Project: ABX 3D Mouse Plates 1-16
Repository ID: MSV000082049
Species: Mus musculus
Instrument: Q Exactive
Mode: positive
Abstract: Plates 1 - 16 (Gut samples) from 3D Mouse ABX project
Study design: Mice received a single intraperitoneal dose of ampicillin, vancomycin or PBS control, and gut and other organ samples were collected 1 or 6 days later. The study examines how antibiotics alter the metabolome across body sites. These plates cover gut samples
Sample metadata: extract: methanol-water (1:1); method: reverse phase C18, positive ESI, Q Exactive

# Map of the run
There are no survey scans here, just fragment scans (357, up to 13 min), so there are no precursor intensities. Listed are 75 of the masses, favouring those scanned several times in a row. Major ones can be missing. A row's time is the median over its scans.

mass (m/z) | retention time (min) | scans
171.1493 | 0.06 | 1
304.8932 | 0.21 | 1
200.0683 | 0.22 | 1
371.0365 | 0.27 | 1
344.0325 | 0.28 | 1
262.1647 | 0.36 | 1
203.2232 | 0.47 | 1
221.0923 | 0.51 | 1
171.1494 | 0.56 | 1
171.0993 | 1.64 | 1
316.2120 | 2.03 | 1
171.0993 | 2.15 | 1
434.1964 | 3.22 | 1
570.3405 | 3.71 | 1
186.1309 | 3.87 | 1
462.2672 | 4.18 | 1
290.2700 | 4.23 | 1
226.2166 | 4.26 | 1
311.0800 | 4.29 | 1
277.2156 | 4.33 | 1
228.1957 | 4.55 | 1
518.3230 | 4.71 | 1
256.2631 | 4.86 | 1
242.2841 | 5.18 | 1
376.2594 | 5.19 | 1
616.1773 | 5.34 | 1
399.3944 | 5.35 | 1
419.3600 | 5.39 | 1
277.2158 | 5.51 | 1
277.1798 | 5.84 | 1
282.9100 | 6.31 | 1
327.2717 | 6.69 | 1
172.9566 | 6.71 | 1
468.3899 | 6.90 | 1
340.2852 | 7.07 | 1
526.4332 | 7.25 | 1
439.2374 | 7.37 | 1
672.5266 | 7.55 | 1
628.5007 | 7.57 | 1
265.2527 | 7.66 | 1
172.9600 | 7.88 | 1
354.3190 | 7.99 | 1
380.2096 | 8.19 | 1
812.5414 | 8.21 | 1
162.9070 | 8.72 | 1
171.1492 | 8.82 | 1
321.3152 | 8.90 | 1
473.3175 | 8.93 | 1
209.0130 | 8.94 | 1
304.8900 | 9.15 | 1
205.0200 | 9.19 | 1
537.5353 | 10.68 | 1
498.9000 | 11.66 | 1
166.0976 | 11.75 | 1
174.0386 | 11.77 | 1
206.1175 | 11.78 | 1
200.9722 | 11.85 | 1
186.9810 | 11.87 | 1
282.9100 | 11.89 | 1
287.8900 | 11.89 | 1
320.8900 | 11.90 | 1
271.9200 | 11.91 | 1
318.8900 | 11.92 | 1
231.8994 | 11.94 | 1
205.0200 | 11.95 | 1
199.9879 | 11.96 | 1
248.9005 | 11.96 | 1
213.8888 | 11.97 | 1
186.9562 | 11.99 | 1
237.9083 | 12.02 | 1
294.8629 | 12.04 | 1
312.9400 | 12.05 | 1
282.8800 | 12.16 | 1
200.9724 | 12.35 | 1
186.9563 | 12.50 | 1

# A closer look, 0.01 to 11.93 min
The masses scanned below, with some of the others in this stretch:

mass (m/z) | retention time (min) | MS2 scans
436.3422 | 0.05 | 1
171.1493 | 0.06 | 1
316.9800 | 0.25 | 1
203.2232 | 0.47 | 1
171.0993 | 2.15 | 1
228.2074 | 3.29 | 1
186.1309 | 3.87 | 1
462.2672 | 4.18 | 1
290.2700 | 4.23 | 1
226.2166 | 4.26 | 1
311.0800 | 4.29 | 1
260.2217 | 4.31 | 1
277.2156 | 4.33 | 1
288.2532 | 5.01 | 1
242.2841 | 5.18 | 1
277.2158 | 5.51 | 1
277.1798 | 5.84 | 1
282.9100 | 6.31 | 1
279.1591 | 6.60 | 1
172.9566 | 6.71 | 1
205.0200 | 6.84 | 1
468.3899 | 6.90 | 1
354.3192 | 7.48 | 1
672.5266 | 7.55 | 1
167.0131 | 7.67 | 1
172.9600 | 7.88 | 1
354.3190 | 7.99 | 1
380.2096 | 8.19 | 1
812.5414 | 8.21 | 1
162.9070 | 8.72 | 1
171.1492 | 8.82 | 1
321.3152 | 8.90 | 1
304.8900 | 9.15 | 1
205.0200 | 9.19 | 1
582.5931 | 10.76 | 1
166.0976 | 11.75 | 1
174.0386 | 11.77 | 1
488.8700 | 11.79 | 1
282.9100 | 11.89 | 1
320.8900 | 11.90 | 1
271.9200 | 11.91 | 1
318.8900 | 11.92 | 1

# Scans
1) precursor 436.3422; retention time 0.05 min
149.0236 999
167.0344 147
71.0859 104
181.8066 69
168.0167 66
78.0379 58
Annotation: Likely formula C26H42O4 ([M+NH4]+, ion C26H46NO4+). (p = 0.93). Likely class: Benzene and substituted derivatives.
Structure candidates for C26H42O4 [M+NH4]+, most likely first: Dinonyl phthalate, CCCCCCCCCOC(=O)c1ccccc1C(=O)OCCCCCCCCC 0.11; Octyl decyl phthalate, CCCCCCCCCCOC(=O)c1ccccc1C(=O)OCCCCCCCC 0.05; 1-O-heptyl 2-O-undecyl benzene-1,2-dicarboxylate, CCCCCCCCCCCOC(=O)c1ccccc1C(=O)OCCCCCCC 0.04; bis(2-ethylheptyl) benzene-1,2-dicarboxylate, CCCCCC(CC)COC(=O)c1ccccc1C(=O)OCC(CC)CCCCC 0.03; other 0.77
Peaks: m/z 71.0859 C5H11+; m/z 149.0236 C8H5O3+; m/z 167.0344 C8H7O4+

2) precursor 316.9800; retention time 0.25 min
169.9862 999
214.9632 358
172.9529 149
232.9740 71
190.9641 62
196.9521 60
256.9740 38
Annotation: Likely inorganic or metal-containing ion. (p = 0.80)

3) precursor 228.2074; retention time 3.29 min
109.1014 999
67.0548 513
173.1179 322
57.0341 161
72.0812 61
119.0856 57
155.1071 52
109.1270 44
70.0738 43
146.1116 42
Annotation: Unassigned.

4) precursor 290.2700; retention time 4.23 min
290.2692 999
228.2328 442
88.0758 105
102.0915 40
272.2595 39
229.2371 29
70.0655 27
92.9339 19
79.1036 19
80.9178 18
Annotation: Likely formula C16H35NO3 ([M+H]+, ion C16H36NO3+). (p = 0.79).
Structure candidates for C16H35NO3 [M+H]+, most likely first: N,N-bis(2-hydroxyethyl)dodecan-1-amine oxide, CCCCCCCCCCCC[N+]([O-])(CCO)CCO 0.23; 2-[decyl-[2-(2-hydroxyethoxy)ethyl]amino]ethanol, CCCCCCCCCCN(CCO)CCOCCO 0.21; 1-[bis(2-hydroxyethyl)amino]dodecan-2-ol, CCCCCCCCCCC(O)CN(CCO)CCO 0.05; other 0.51
Peaks: m/z 70.0655 C4H8N+; m/z 88.0758 C4H10NO+; m/z 102.0915 C5H12NO+; m/z 228.2328 C14H30NO+ (C2H6O2 lost); m/z 272.2595 C16H34NO2+ (H2O lost); m/z 290.2692 C16H36NO3+ precursor

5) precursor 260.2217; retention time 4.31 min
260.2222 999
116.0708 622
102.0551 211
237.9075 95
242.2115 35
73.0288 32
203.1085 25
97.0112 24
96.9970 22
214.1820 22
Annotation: Likely formula C14H29NO3 ([M+H]+, ion C14H30NO3+). (p = 0.87).
Peaks: m/z 73.0288 C3H5O2+; m/z 102.0551 C4H8NO2+; m/z 116.0708 C5H10NO2+; m/z 242.2115 C14H28NO2+ (H2O lost); m/z 260.2222 C14H30NO3+ precursor

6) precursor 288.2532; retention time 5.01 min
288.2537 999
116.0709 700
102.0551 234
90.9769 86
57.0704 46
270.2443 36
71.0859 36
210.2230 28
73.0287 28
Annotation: [M+H]+ of C16H33NO3; probably 2-(dodecylamino)-3-hydroxybutanoic acid, CCCCCCCCCCCCNC(C(=O)O)C(C)O or a near isomer. (p = 0.80). Likely class: Carboxylic acids and derivatives.
Structure candidates for C16H33NO3 [M+H]+, most likely first: 2-(dodecylamino)-3-hydroxybutanoic acid, CCCCCCCCCCCCNC(C(=O)O)C(C)O 0.35; 3-[2-hydroxydodecyl(methyl)amino]propanoic acid, CCCCCCCCCCC(O)CN(C)CCC(=O)O 0.06; other 0.59
Peaks: m/z 57.0704 C4H9+; m/z 71.0859 C5H11+; m/z 73.0287 C3H5O2+; m/z 102.0551 C4H8NO2+; m/z 116.0709 C5H10NO2+; m/z 210.2230 C14H28N+ (C2H6O3 lost); m/z 270.2443 C16H32NO2+ (H2O lost); m/z 288.2537 C16H34NO3+ precursor

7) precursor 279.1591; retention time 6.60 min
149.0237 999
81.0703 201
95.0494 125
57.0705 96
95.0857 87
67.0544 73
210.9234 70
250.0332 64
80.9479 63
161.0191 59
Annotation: Likely formula C16H22O4 ([M+H]+, ion C16H23O4+). (p = 0.81). Likely class: Benzene and substituted derivatives.
Structure candidates for C16H22O4 [M+H]+, most likely first: Dibutyl phthalate, CCCCOC(=O)c1ccccc1C(=O)OCCCC 0.23; O=C1CCC2(CC1)OOC1(O2)C2CC3CC(C2)CC1C3 0.14; Diisobutyl phthalate, CC(C)COC(=O)c1ccccc1C(=O)OCC(C)C 0.06; other 0.57
Peaks: m/z 57.0705 C4H9+; m/z 67.0544 C5H7+; m/z 81.0703 C6H9+; m/z 95.0494 C6H7O+; m/z 95.0857 C7H11+; m/z 149.0237 C8H5O3+

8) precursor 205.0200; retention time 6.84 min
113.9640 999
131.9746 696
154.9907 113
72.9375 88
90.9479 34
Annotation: Likely inorganic or metal-containing ion. (p = 0.80)

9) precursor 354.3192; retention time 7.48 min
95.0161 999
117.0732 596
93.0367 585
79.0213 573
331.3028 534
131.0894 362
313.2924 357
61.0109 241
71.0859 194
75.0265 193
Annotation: Unknown.

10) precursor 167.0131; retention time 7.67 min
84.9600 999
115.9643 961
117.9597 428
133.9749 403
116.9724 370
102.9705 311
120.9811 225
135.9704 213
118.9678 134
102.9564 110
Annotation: Likely inorganic or metal-containing ion. (p = 0.80)

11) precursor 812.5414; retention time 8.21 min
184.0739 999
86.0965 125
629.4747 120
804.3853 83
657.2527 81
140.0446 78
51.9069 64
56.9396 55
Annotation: [M+H]+ of C44H78NO10P; a weak lead is CCCCCC=CCC1OC1CCCCCCCC(=O)OC(COC(=O)CCCCCCCCc1oc(CCC)c(C)c1C)COP(=O)([O-])OCC[N+](C)(C)C or something close to it. (p = 0.50). Likely class: Glycerophospholipids.
Peaks: m/z 86.0965 C5H12N+; m/z 184.0739 C5H15NO4P+; m/z 629.4747 C32H70O9P+

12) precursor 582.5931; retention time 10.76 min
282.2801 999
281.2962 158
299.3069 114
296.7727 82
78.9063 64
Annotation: Tentative composition C36H76N3O2+. (p = 0.51).
Structure candidates for C36H72N2O2 [M+NH4]+, most likely first: N-[2-(hexadecanoylamino)ethyl]octadecanamide, CCCCCCCCCCCCCCCCCC(=O)NCCNC(=O)CCCCCCCCCCCCCCC 0.43; other 0.57
Peaks: m/z 281.2962 C18H37N2+; m/z 282.2801 C18H36NO+; m/z 299.3069 C18H39N2O+

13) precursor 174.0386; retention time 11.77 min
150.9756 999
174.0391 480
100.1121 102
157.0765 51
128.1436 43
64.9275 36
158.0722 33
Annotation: The ion is C5H5N5NaO+. This ion alone may not settle the call.

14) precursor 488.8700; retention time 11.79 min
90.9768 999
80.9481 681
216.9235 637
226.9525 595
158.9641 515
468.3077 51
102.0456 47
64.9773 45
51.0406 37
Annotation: Likely inorganic or metal-containing ion. (p = 0.80)

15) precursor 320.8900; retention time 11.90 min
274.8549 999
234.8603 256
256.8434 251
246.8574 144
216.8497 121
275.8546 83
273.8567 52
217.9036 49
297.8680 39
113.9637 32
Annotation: Likely inorganic or metal-containing ion. (p = 0.80)

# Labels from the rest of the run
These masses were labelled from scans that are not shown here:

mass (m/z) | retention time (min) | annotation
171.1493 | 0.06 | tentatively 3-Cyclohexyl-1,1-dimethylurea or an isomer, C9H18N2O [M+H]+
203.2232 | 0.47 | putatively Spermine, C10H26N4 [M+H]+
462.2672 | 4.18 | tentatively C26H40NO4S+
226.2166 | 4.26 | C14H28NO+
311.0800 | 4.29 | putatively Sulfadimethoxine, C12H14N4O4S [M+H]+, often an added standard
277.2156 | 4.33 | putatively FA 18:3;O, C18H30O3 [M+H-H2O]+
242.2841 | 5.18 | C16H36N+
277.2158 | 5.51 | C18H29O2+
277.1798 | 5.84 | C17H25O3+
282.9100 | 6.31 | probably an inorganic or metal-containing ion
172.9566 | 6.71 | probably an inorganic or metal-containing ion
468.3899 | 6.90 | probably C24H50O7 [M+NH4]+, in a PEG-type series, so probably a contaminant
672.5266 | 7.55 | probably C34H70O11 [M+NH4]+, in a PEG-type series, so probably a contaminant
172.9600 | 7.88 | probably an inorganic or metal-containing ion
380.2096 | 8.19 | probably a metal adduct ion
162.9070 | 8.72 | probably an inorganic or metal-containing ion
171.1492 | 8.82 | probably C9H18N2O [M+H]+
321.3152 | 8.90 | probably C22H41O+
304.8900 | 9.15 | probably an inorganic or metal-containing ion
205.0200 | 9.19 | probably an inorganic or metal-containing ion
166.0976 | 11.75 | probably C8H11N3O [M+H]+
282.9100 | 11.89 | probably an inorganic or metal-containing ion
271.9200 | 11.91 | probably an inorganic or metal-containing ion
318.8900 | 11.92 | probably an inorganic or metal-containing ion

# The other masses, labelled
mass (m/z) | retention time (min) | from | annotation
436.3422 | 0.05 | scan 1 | probably C26H42O4 [M+NH4]+
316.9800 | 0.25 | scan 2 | probably an inorganic or metal-containing ion
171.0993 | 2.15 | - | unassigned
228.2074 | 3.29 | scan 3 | unassigned
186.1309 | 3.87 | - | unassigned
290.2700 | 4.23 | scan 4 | probably C16H35NO3 [M+H]+
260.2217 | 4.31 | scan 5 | probably C14H29NO3 [M+H]+
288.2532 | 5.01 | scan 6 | likely 2-(dodecylamino)-3-hydroxybutanoic acid or an isomer, C16H33NO3 [M+H]+
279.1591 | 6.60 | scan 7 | probably C16H22O4 [M+H]+
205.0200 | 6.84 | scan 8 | probably an inorganic or metal-containing ion
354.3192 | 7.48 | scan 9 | unassigned
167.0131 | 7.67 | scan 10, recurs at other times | probably an inorganic or metal-containing ion (perhaps background, or a peak's tail)
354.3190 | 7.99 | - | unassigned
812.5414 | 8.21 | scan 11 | tentatively CCCCCC=CCC1OC1CCCCCCCC(=O)OC(COC(=O)CCCCCCCCc1oc(CCC)c(C)c1C)COP(=O)([O-])OCC[N+](C)(C)C or an isomer, C44H78NO10P [M+H]+
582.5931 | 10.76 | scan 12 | tentatively C36H76N3O2+
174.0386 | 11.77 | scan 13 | probably C5H5N5NaO+
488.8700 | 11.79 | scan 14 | probably an inorganic or metal-containing ion
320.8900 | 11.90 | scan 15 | probably an inorganic or metal-containing ion